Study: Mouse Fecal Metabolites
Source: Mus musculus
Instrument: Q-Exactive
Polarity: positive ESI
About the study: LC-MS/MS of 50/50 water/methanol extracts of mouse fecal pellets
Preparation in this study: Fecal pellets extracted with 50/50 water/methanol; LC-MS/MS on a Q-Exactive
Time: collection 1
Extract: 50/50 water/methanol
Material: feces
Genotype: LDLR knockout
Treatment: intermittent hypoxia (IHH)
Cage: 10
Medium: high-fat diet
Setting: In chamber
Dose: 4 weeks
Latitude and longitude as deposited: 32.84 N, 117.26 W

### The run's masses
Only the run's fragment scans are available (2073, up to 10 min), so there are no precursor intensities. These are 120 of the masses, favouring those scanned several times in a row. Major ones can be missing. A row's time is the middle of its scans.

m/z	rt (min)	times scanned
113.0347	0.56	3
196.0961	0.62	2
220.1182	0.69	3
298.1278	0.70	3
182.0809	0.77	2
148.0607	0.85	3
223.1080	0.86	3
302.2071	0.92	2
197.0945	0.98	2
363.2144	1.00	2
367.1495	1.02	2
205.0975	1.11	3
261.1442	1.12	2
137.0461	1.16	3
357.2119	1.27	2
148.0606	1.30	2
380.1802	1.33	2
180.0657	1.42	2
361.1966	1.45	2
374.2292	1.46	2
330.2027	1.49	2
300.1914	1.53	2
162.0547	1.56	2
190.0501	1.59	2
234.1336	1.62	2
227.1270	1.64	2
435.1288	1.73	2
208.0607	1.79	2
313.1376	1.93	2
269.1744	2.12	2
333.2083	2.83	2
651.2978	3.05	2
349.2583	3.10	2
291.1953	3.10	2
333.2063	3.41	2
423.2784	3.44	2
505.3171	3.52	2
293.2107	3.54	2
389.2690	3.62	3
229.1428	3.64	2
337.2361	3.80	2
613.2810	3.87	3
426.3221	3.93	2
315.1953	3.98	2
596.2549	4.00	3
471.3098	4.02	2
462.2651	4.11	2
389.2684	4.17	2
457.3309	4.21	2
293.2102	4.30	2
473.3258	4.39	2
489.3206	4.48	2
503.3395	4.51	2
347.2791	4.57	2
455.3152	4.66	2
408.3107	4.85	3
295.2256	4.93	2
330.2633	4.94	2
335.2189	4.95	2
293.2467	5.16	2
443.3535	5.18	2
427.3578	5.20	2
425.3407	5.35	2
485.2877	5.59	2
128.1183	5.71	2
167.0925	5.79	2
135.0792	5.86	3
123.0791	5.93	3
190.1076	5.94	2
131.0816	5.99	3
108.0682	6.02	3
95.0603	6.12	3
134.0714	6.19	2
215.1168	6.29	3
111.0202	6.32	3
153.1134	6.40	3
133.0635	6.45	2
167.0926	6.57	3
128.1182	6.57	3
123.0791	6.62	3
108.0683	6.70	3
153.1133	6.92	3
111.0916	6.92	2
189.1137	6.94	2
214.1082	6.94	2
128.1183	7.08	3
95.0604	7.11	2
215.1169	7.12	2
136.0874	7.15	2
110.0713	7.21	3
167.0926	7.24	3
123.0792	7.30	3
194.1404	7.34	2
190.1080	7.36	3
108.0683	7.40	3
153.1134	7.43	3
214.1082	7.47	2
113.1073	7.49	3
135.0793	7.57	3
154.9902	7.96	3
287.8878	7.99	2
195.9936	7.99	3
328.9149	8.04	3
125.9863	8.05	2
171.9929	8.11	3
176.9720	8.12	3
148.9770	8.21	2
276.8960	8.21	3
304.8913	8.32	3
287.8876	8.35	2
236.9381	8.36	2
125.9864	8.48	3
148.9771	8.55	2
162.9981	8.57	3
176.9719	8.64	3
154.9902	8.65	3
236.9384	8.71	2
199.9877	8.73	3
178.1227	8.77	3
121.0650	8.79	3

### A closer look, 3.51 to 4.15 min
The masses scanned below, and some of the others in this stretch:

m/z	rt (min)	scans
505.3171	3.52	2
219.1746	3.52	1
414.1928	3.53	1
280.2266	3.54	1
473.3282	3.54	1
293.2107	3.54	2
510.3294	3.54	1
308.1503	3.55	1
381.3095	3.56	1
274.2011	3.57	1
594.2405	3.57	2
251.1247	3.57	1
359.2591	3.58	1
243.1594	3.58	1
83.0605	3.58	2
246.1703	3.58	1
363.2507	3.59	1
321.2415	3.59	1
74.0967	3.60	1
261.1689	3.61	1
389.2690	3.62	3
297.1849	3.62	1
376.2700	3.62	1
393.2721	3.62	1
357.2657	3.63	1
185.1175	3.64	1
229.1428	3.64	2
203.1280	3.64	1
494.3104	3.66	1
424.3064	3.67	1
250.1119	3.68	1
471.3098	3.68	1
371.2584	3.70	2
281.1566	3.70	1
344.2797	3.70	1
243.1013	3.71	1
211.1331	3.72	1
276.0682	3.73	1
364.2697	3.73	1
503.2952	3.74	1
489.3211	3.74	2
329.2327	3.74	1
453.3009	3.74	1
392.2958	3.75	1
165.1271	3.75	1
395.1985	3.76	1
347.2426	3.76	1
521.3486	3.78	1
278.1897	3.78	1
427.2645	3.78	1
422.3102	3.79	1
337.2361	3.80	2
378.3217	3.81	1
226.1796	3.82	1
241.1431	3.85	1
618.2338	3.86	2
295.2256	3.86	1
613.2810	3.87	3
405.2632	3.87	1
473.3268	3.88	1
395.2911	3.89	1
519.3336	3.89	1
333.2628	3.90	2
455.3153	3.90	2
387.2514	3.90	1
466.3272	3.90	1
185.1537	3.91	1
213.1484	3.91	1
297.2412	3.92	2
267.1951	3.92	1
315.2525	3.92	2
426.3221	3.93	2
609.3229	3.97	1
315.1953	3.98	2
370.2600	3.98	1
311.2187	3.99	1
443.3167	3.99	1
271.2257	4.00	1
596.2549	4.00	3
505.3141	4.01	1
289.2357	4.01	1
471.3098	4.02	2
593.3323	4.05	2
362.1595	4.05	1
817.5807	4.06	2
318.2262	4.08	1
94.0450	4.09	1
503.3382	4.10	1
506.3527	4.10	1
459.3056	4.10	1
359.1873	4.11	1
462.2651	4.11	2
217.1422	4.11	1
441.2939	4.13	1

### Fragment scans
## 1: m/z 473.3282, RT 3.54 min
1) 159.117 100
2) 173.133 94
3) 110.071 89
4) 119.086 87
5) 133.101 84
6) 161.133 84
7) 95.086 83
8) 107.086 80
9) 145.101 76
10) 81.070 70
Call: Fragments with one fitting formula: 173.133 C13H17+, 161.133 C12H17+, 159.117 C12H15+, 145.101 C11H13+, 133.101 C10H13+, 119.086 C9H11+, 107.086 C8H11+, 95.086 C7H11+, 81.070 C6H9+.

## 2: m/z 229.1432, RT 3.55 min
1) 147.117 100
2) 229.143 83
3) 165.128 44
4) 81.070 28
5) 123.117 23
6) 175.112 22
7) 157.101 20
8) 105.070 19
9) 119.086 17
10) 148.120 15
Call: Composition C12H21O4+; not identified further.
Fragment ions: 229.143 C12H21O4+ (precursor) | 175.112 C12H15O+ (3 H2O lost) | 165.128 C11H17O+ (CH2O2 + H2O lost) | 157.101 C12H13+ | 147.117 C11H15+ | 123.117 C9H15+ | 119.086 C9H11+ | 105.070 C8H9+ | 81.070 C6H9+

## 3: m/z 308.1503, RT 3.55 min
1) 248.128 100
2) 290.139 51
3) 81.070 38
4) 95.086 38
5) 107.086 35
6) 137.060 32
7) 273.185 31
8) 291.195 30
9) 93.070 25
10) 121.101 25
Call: Tentative composition C16H22NO5+.
Fragment ions: 290.139 C16H20NO4+ (H2O lost) | 248.128 C14H18NO3+ (C2H4O2 lost) | 137.060 C8H9O2+ | 107.086 C8H11+ | 95.086 C7H11+ | 93.070 C7H9+ | 81.070 C6H9+

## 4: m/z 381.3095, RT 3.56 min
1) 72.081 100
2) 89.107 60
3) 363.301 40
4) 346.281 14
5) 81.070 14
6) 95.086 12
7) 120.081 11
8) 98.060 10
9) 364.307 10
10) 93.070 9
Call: Likely formula C22H40N2O3 ([M+H]+, ion C22H41N2O3+).
Structure candidates for C22H40N2O3 [M+H]+, most likely first: CCCCCC(O)C=CC1CCC(=O)C1CCCCC(=O)NCCCCN (in silico) 11% | not listed 89%
Fragment ions: 363.301 C22H39N2O2+ (H2O lost) | 120.081 C8H10N+ | 98.060 C5H8NO+ | 95.086 C7H11+ | 93.070 C7H9+ | 89.107 C4H13N2+ | 81.070 C6H9+ | 72.081 C4H10N+

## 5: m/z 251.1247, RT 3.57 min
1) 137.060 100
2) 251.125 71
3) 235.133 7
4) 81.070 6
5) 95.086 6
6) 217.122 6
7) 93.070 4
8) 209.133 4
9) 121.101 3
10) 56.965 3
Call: Tentative composition C12H20NaO4+.
Fragment ions: 251.125 C12H20NaO4+ (precursor) | 137.060 C8H9O2+ | 95.086 C7H11+ | 93.070 C7H9+ | 81.070 C6H9+

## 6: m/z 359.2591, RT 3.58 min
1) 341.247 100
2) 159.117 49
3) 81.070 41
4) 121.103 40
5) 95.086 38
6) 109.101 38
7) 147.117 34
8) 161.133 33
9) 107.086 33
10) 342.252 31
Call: Losses from the precursor: H2O to 341.247. Fragments with one fitting formula: 161.133 C12H17+, 159.117 C12H15+, 147.117 C11H15+, 109.101 C8H13+, 107.086 C8H11+, 95.086 C7H11+, 81.070 C6H9+.

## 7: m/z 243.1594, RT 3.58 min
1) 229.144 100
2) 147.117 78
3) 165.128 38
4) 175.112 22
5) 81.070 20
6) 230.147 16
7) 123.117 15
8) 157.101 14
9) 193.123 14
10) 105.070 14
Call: A weak lead: FA 12:2;O2 methyl ester, C13H22O4, [M+H]+.
Fragment ions: 229.144 C12H21O4+ (CH2 lost) | 193.123 C12H17O2+ | 175.112 C12H15O+ | 165.128 C11H17O+ (C2H6O3 lost) | 157.101 C12H13+ | 147.117 C11H15+ | 123.117 C9H15+ | 105.070 C8H9+ | 81.070 C6H9+

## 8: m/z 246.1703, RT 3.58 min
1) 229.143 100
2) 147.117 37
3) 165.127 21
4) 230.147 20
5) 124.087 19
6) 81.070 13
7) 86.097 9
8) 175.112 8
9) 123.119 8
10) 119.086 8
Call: A weak lead: FA 12:2;O2, C12H20O4, [M+NH4]+.
Fragment ions: 229.143 C12H21O4+ (NH3 lost) | 175.112 C12H15O+ | 165.127 C11H17O+ | 147.117 C11H15+ | 119.086 C9H11+ | 81.070 C6H9+

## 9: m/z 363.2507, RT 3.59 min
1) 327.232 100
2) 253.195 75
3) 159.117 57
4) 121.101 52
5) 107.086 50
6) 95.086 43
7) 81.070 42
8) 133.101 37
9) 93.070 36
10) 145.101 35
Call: Losses from the precursor: 2 H2O to 327.232. Fragments with one fitting formula: 159.117 C12H15+, 145.101 C11H13+, 133.101 C10H13+, 107.086 C8H11+, 95.086 C7H11+, 93.070 C7H9+, 81.070 C6H9+.

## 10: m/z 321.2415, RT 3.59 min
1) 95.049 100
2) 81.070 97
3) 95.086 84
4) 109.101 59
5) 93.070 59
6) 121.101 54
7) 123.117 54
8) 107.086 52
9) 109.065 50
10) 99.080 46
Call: Fragments with one fitting formula: 123.117 C9H15+, 109.101 C8H13+, 107.086 C8H11+, 95.086 C7H11+, 93.070 C7H9+, 81.070 C6H9+.

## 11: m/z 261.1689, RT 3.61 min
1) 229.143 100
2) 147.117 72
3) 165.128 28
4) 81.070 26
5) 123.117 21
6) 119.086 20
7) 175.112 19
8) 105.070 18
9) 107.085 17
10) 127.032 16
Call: Losses from the precursor: CH4O to 229.143. Fragments with one fitting formula: 147.117 C11H15+, 123.117 C9H15+, 119.086 C9H11+, 107.085 C8H11+, 105.070 C8H9+, 81.070 C6H9+.

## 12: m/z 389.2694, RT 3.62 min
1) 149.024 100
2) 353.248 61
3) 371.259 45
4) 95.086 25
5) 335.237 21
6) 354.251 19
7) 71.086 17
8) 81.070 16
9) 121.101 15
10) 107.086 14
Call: Composition C24H37O4+; not identified further. Class: Steroids and steroid derivatives.
Fragment ions: 371.259 C24H35O3+ (H2O lost) | 353.248 C24H33O2+ (2 H2O lost) | 335.237 C24H31O+ (3 H2O lost) | 149.024 C8H5O3+ | 107.086 C8H11+ | 95.086 C7H11+ | 81.070 C6H9+ | 71.086 C5H11+

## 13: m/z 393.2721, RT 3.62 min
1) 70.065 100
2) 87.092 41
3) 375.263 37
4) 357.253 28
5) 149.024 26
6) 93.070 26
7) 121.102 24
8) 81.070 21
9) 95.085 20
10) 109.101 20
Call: Likely formula C22H36N2O4 ([M+H]+, ion C22H37N2O4+).
Fragment ions: 375.263 C22H35N2O3+ (H2O lost) | 357.253 C22H33N2O2+ (2 H2O lost) | 149.024 C8H5O3+ | 109.101 C8H13+ | 95.085 C7H11+ | 93.070 C7H9+ | 87.092 C4H11N2+ | 81.070 C6H9+ | 70.065 C4H8N+

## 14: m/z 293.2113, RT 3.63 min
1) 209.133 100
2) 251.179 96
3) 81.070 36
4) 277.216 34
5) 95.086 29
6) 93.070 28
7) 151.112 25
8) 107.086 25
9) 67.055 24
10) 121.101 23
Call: Composition C18H29O3+; not identified further.
Fragment ions: 209.133 C16H17+ | 151.112 C10H15O+ | 107.086 C8H11+ | 95.086 C7H11+ | 93.070 C7H9+ | 81.070 C6H9+ | 67.055 C5H7+

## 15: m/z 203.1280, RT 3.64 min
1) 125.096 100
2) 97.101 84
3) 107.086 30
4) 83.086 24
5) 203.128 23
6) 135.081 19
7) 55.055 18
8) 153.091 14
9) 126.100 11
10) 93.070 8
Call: [M+H]+ of C10H18O4; best candidate, uncertain: COC(=O)CCCCCCCC(=O)O.
Structure candidates for C10H18O4 [M+H]+, most likely first: COC(=O)CCCCCCCC(=O)O 66% | Sebacic acid, O=C(O)CCCCCCCCC(=O)O 9% | not listed 25%
Fragment ions: 203.128 C10H19O4+ (precursor) | 153.091 C9H13O2+ | 135.081 C9H11O+ | 125.096 C8H13O+ (C2H6O3 lost) | 107.086 C8H11+ | 97.101 C7H13+ | 93.070 C7H9+ | 83.086 C6H11+ | 55.055 C4H7+

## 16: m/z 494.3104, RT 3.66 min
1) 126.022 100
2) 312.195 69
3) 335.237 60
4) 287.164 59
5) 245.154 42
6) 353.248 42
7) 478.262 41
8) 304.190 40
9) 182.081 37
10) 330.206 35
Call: Tentative composition C27H44NO7+. A better scan would help confirm this.
Fragment ions: 353.248 C24H33O2+ | 335.237 C24H31O+ | 330.206 C20H28NO3+ | 304.190 C18H26NO3+ | 287.164 C18H23O3+ | 245.154 C16H21O2+ | 182.081 C9H12NO3+

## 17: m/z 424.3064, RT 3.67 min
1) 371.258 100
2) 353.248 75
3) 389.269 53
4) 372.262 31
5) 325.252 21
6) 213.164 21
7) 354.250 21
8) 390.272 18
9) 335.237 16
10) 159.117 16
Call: Likely 3-alpha-7-beta-12-keto, CC(CCC(=O)O)C1CCC2C3C(O)CC4CC(O)CCC4(C)C3CC(=O)C12C or a close isomer (C24H38O5, [M+NH4]+).
Structure candidates for C24H38O5 [M+NH4]+, most likely first: 3-alpha-7-beta-12-keto, CC(CCC(=O)O)C1CCC2C3C(O)CC4CC(O)CCC4(C)C3CC(=O)C12C 47% | CC(CCC(=O)O)C1CCC2C3C(=O)C(O)C4CC(O)CCC4(C)C3CCC12C 5% | 3alpha,12beta-Dihydroxy-11-oxo-5beta-cholan-24-oic Acid, CC(CCC(=O)O)C1CCC2C3CCC4CC(O)CCC4(C)C3C(=O)C(O)C12C 4% | CC(CCC(=O)O)C1CCC2C3OC(=O)CC4CC(O)CCC4(C)C3CCC12C 3% | CC(CCC(=O)O)C1CC(=O)C2C3CCC4CC(O)CCC4(C)C3CC(O)C12C 3% | not listed 38%
Fragment ions: 389.269 C24H37O4+ (H2O + NH3 lost) | 371.258 C24H35O3+ (2 H2O + NH3 lost) | 353.248 C24H33O2+ | 335.237 C24H31O+ | 325.252 C23H33O+ | 213.164 C16H21+ | 159.117 C12H15+

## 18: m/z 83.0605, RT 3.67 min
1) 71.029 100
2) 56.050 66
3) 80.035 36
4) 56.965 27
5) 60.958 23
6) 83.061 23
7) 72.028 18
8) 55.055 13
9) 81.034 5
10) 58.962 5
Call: Composition C4H7N2+; not identified further. A better scan would help confirm this. Some main peaks are unassigned, so the spectrum may be mixed.

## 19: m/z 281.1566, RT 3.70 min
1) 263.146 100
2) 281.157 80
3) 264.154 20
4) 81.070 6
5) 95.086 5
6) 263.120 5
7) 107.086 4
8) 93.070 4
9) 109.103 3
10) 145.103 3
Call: Ranked ion formulas (unconfirmed): C16H25O2S+ 0.48. Losses from the precursor: H2O to 263.146. Fragments with one fitting formula: 95.086 C7H11+, 81.070 C6H9+.

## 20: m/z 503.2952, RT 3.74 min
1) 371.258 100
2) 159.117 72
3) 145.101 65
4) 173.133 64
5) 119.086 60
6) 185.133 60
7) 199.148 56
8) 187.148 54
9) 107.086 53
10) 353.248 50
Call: Tentative composition C29H43O7+. A better scan would help confirm this.
Fragment ions: 371.258 C24H35O3+ | 353.248 C24H33O2+ | 199.148 C15H19+ | 187.148 C14H19+ | 185.133 C14H17+ | 173.133 C13H17+ | 159.117 C12H15+ | 145.101 C11H13+ | 119.086 C9H11+ | 107.086 C8H11+

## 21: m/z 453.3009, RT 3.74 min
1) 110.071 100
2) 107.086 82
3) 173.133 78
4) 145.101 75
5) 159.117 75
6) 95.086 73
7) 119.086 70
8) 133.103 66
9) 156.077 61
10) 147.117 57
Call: Fragments with one fitting formula: 173.133 C13H17+, 159.117 C12H15+, 147.117 C11H15+, 145.101 C11H13+, 119.086 C9H11+, 107.086 C8H11+, 95.086 C7H11+.

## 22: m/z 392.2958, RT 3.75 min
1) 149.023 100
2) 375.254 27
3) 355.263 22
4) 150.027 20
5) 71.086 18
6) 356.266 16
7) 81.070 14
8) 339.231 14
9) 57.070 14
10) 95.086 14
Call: Fragments with one fitting formula: 95.086 C7H11+, 81.070 C6H9+, 71.086 C5H11+, 57.070 C4H9+.

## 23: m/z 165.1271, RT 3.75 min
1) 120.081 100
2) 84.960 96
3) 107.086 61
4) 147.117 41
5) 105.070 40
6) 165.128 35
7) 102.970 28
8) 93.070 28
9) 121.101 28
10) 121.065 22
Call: Losses from the precursor: H2O to 147.117. Fragments with one fitting formula: 147.117 C11H15+, 120.081 C8H10N+, 107.086 C8H11+, 105.070 C8H9+, 93.070 C7H9+. Possible markers: 120.081 (phenylalanine immonium).

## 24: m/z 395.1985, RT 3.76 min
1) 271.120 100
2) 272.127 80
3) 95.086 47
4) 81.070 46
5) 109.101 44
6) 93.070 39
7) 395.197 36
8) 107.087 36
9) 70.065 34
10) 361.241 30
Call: Tentative composition C23H27N2O4+. A better scan would help confirm this.
Fragment ions: 395.197 C23H27N2O4+ (precursor) | 272.127 C16H18NO3+ | 109.101 C8H13+ | 107.087 C8H11+ | 95.086 C7H11+ | 93.070 C7H9+ | 81.070 C6H9+ | 70.065 C4H8N+

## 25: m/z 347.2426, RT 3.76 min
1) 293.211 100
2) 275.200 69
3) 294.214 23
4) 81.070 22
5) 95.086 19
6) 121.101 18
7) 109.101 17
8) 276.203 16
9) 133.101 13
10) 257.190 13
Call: Likely formula C18H34O6 ([M+H]+, ion C18H35O6+).
Fragment ions: 293.211 C18H29O3+ (3 H2O lost) | 275.200 C18H27O2+ | 257.190 C18H25O+ | 133.101 C10H13+ | 109.101 C8H13+ | 95.086 C7H11+ | 81.070 C6H9+

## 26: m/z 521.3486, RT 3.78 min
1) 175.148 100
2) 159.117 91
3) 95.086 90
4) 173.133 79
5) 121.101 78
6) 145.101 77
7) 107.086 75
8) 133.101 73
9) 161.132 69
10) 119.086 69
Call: Fragments with one fitting formula: 173.133 C13H17+, 161.132 C12H17+, 159.117 C12H15+, 145.101 C11H13+, 133.101 C10H13+, 119.086 C9H11+, 107.086 C8H11+, 95.086 C7H11+.

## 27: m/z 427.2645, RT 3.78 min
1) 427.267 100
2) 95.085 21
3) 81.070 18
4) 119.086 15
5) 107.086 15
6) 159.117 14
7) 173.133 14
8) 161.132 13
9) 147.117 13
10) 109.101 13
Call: Fragments with one fitting formula: 173.133 C13H17+, 161.132 C12H17+, 159.117 C12H15+, 147.117 C11H15+, 119.086 C9H11+, 109.101 C8H13+, 107.086 C8H11+, 95.085 C7H11+, 81.070 C6H9+.

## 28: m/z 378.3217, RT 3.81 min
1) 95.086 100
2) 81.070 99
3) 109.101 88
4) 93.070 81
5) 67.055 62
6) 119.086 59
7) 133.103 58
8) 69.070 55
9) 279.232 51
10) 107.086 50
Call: Tentative composition C20H44NO5+. A better scan would help confirm this.
Fragment ions: 279.232 C18H31O2+ | 119.086 C9H11+ | 109.101 C8H13+ | 107.086 C8H11+ | 95.086 C7H11+ | 93.070 C7H9+ | 81.070 C6H9+ | 69.070 C5H9+ | 67.055 C5H7+

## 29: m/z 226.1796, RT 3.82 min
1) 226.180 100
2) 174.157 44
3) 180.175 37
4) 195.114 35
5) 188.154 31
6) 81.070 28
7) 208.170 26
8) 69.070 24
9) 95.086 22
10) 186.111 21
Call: Composition C13H24NO2+; not identified further. A better scan would help confirm this.
Fragment ions: 226.180 C13H24NO2+ (precursor) | 208.170 C13H22NO+ (H2O lost) | 180.175 C12H22N+ (CH2O2 lost) | 95.086 C7H11+ | 81.070 C6H9+ | 69.070 C5H9+

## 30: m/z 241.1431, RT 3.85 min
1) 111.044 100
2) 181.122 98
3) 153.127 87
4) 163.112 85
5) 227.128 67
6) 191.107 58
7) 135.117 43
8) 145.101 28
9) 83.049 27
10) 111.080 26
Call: Likely formula C13H20O4 ([M+H]+, ion C13H21O4+).
Structure candidates for C13H20O4 [M+H]+, most likely first: methyl 7-(3-hydroxy-5-oxocyclopenten-1-yl)heptanoate, COC(=O)CCCCCCC1=CC(O)CC1=O 9% | methyl 7-(2,5-dioxocyclopentyl)heptanoate, COC(=O)CCCCCCC1C(=O)CCC1=O 9% | methyl 7-(2-methyl-5-oxo-2H-furan-4-yl)heptanoate, COC(=O)CCCCCCC1=CC(C)OC1=O 4% | methyl 7-(4-hydroxy-5-oxocyclopenten-1-yl)heptanoate, COC(=O)CCCCCCC1=CCC(O)C1=O 4% | not listed 74%
Fragment ions: 227.128 C12H19O4+ (CH2 lost) | 191.107 C12H15O2+ | 181.122 C11H17O2+ (C2H4O2 lost) | 163.112 C11H15O+ (C2H6O3 lost) | 153.127 C10H17O+ (C3H4O3 lost) | 145.101 C11H13+ | 135.117 C10H15+ | 111.080 C7H11O+ | 111.044 C6H7O2+ | 83.049 C5H7O+

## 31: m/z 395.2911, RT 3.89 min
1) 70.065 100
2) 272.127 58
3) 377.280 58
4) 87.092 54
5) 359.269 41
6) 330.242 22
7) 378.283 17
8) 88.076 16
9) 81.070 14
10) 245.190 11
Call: Likely formula C22H38N2O4 ([M+H]+, ion C22H39N2O4+).
Fragment ions: 377.280 C22H37N2O3+ (H2O lost) | 359.269 C22H35N2O2+ (2 H2O lost) | 330.242 C21H32NO2+ | 245.190 C17H25O+ | 88.076 C4H10NO+ | 87.092 C4H11N2+ | 81.070 C6H9+ | 70.065 C4H8N+

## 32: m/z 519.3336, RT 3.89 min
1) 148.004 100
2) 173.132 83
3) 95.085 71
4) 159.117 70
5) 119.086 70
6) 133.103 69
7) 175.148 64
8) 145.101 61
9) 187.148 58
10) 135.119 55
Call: Fragments with one fitting formula: 159.117 C12H15+, 145.101 C11H13+, 119.086 C9H11+, 95.085 C7H11+.

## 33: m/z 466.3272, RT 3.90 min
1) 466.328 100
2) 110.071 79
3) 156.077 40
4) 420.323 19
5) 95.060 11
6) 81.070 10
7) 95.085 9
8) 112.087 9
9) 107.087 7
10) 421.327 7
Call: Tentative composition C25H44N3O5+.
Structure candidates for C25H43N3O5 [M+H]+, most likely first: O=C(O)CCCCCCCCCCCCCCCCCC(=O)NC(Cc1cnc[nH]1)C(=O)O (in silico) 10% | not listed 90%
Fragment ions: 466.328 C25H44N3O5+ (precursor) | 420.323 C24H42N3O3+ (CH2O2 lost) | 156.077 C6H10N3O2+ | 112.087 C5H10N3+ | 110.071 C5H8N3+ | 107.087 C8H11+ | 95.085 C7H11+ | 95.060 C5H7N2+ | 81.070 C6H9+

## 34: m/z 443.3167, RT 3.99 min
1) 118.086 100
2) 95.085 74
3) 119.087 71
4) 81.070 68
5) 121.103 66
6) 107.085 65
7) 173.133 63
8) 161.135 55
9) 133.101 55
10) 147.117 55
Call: Fragments with one fitting formula: 173.133 C13H17+, 147.117 C11H15+, 133.101 C10H13+, 118.086 C5H12NO2+, 107.085 C8H11+, 95.085 C7H11+, 81.070 C6H9+.

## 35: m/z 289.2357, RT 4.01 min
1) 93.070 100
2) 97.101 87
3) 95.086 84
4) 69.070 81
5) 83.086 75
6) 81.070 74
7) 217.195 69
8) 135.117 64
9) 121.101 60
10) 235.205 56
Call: Likely formula C16H32O4 ([M+H]+, ion C16H33O4+).
Structure candidates for C16H32O4 [M+H]+, most likely first: 10,16-dihydroxyhexadecanoic acid, O=C(O)CCCCCCCCC(O)CCCCCCO 13% | 9,16-dihydroxy-palmitic acid, O=C(O)CCCCCCCC(O)CCCCCCCO 5% | 11,16-dihydroxyhexadecanoic acid, O=C(O)CCCCCCCCCC(O)CCCCCO 3% | not listed 79%
Fragment ions: 235.205 C16H27O+ (3 H2O lost) | 217.195 C16H25+ | 135.117 C10H15+ | 97.101 C7H13+ | 95.086 C7H11+ | 93.070 C7H9+ | 83.086 C6H11+ | 81.070 C6H9+ | 69.070 C5H9+

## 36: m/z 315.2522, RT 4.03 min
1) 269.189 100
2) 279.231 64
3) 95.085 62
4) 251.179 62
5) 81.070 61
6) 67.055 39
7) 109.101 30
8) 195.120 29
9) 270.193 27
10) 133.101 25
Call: Composition C18H35O4+; not identified further.
Fragment ions: 279.231 C18H31O2+ (2 H2O lost) | 133.101 C10H13+ | 109.101 C8H13+ | 95.085 C7H11+ | 81.070 C6H9+ | 67.055 C5H7+

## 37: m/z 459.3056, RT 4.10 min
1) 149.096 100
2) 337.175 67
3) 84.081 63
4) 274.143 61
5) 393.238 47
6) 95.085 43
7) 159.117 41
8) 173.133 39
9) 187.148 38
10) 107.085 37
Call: Ranked ion formulas (unconfirmed): C23H43N2O7+ 0.11. Fragments with one fitting formula: 173.133 C13H17+, 159.117 C12H15+, 107.085 C8H11+, 95.085 C7H11+, 84.081 C5H10N+. Possible markers: 84.081 (lysine or pipecolate immonium).

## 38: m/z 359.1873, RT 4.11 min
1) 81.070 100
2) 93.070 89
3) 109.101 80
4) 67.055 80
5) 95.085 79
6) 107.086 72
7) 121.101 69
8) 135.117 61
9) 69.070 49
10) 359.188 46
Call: Ranked ion formulas (unconfirmed): C21H27O5+ 0.11; C18H31O5S+ 0.09. Fragments with one fitting formula: 135.117 C10H15+, 109.101 C8H13+, 107.086 C8H11+, 95.085 C7H11+, 93.070 C7H9+, 81.070 C6H9+, 69.070 C5H9+, 67.055 C5H7+.

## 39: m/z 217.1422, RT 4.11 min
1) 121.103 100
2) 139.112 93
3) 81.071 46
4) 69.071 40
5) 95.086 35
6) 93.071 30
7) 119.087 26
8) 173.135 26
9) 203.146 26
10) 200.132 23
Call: Likely formula C11H20O4 ([M+H]+, ion C11H21O4+).
Structure candidates for C11H20O4 [M+H]+, most likely first: 10-Methoxy-10-oxodecanoic acid, COC(=O)CCCCCCCCC(=O)O 6% | Undecanedioic acid, O=C(O)CCCCCCCCCC(=O)O 4% | not listed 90%
Fragment ions: 139.112 C9H15O+ (C2H6O3 lost) | 95.086 C7H11+ | 93.071 C7H9+ | 81.071 C6H9+ | 69.071 C5H9+

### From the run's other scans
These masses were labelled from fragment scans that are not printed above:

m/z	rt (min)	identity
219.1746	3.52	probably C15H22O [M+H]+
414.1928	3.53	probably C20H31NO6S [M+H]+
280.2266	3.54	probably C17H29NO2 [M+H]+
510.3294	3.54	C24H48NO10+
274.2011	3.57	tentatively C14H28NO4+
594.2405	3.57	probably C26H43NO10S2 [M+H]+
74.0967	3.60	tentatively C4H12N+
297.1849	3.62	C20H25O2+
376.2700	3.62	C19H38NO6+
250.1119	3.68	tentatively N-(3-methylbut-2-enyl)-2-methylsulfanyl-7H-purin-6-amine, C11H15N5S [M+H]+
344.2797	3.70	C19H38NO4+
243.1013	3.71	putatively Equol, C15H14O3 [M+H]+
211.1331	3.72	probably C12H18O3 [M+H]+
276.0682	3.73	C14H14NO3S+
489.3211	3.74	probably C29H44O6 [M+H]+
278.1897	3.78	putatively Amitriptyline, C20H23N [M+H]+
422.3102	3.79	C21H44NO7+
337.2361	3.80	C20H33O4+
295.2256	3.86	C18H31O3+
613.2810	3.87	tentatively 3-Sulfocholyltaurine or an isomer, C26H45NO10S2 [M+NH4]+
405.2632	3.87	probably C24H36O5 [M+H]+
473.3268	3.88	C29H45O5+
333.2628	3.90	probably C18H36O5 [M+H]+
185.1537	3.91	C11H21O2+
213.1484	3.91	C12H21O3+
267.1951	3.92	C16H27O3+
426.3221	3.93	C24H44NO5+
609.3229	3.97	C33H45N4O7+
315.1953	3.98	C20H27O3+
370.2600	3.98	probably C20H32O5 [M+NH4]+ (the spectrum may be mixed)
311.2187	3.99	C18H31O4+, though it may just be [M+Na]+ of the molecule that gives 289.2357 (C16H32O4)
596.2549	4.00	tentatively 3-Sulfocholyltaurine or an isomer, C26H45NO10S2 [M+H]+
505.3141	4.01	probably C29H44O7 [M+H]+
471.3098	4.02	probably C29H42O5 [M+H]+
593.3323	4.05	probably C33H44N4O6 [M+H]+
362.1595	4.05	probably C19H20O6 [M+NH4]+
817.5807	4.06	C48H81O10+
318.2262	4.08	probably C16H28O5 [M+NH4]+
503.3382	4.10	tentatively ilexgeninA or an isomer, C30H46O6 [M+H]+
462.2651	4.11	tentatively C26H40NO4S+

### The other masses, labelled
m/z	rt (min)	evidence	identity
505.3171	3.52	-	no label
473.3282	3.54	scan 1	no label
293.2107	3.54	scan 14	C18H29O3+
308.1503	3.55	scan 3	tentatively C16H22NO5+
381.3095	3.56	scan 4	probably C22H40N2O3 [M+H]+
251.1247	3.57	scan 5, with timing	probably [M+Na]+ of the molecule that gives 246.1703 (tentatively FA 12:2;O2)
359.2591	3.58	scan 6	no label
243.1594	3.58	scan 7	tentatively FA 12:2;O2 methyl ester, C13H22O4 [M+H]+
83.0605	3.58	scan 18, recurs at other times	probably C4H7N2+ (the spectrum may be mixed) (perhaps background, or a peak's tail)
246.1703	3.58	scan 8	tentatively FA 12:2;O2, C12H20O4 [M+NH4]+
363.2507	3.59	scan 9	no label
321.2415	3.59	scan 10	no label
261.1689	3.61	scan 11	no label
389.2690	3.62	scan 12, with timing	probably [M+H-H2O]+ of the molecule that gives 424.3064 (likely 3-alpha-7-beta-12-keto or an isomer)
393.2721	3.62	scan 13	probably C22H36N2O4 [M+H]+
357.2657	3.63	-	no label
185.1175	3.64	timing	probably [M+H-H2O]+ of the molecule that gives 203.1280 (tentatively COC(=O)CCCCCCCC(=O)O)
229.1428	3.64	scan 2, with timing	probably [M+H]+ of the molecule that gives 246.1703 (tentatively FA 12:2;O2)
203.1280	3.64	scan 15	tentatively COC(=O)CCCCCCCC(=O)O, C10H18O4 [M+H]+
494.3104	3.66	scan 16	tentatively C27H44NO7+
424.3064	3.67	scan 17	likely 3-alpha-7-beta-12-keto or an isomer, C24H38O5 [M+NH4]+
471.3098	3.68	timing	probably [M+H-H2O]+ of the molecule that gives 489.3211 (C29H44O6)
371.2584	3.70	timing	probably [M+H-2H2O]+ of the molecule that gives 424.3064 (likely 3-alpha-7-beta-12-keto or an isomer)
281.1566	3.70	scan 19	no label
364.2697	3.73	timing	probably [M+NH4]+ of the molecule that gives 347.2426 (C18H34O6)
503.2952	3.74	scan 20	tentatively C29H43O7+
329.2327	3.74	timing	probably [M+H-H2O]+ of the molecule that gives 347.2426 (C18H34O6)
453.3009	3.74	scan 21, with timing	probably [M+H-2H2O]+ of the molecule that gives 489.3211 (C29H44O6)
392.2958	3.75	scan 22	no label
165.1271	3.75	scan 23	no label
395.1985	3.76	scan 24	tentatively C23H27N2O4+
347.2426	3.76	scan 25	probably C18H34O6 [M+H]+
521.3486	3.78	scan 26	no label
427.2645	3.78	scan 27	no label
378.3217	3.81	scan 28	tentatively C20H44NO5+
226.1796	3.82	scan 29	probably C13H24NO2+
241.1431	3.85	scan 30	probably C13H20O4 [M+H]+
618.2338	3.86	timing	probably [M+Na]+ of the molecule that gives 613.2810 (tentatively 3-Sulfocholyltaurine or an isomer)
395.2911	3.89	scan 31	probably C22H38N2O4 [M+H]+
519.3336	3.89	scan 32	no label
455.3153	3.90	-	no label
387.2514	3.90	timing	probably [M+H-H2O]+ of the molecule that gives 405.2632 (C24H36O5)
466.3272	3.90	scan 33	tentatively C25H44N3O5+
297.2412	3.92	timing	probably [M+H-2H2O]+ of the molecule that gives 333.2628 (C18H36O5)
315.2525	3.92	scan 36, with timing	probably [M+H-H2O]+ of the molecule that gives 333.2628 (C18H36O5)
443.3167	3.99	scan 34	no label
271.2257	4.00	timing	probably [M+H-H2O]+ of the molecule that gives 289.2357 (C16H32O4)
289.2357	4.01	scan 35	probably C16H32O4 [M+H]+
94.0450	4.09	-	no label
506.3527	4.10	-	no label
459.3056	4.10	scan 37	no label
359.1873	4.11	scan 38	no label
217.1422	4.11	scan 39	probably C11H20O4 [M+H]+
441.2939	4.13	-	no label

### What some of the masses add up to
- At 3.58 min, 3 masses probably come from one molecule, tentatively FA 12:2;O2 (C12H20O4): 246.1703 [M+NH4]+, 229.1428 [M+H]+ and 251.1247 [M+Na]+.
- At 3.64 min, 2 masses probably come from one molecule, tentatively COC(=O)CCCCCCCC(=O)O (C10H18O4): 203.1280 [M+H]+ and 185.1175 [M+H-H2O]+.
- At 3.67 min, 3 masses probably come from one molecule, likely 3-alpha-7-beta-12-keto or an isomer (C24H38O5): 424.3064 [M+NH4]+, 389.2690 [M+H-H2O]+ and 371.2584 [M+H-2H2O]+.
- At 3.74 min, 3 masses probably come from one molecule, C29H44O6: 489.3211 [M+H]+, 471.3098 [M+H-H2O]+ and 453.3009 [M+H-2H2O]+.
- At 3.76 min, 3 masses probably come from one molecule, C18H34O6: 347.2426 [M+H]+, 364.2697 [M+NH4]+ and 329.2327 [M+H-H2O]+.
- At 3.87 min, 2 masses probably come from one molecule, tentatively 3-Sulfocholyltaurine or an isomer (C26H45NO10S2): 613.2810 [M+NH4]+ and 618.2338 [M+Na]+.
- At 3.87 min, 2 masses probably come from one molecule, C24H36O5: 405.2632 [M+H]+ and 387.2514 [M+H-H2O]+.
- At 3.90 min, 3 masses probably come from one molecule, C18H36O5: 333.2628 [M+H]+, 315.2525 [M+H-H2O]+ and 297.2412 [M+H-2H2O]+.
- At 4.01 min, 2 masses probably come from one molecule, C16H32O4: 289.2357 [M+H]+ and 271.2257 [M+H-H2O]+.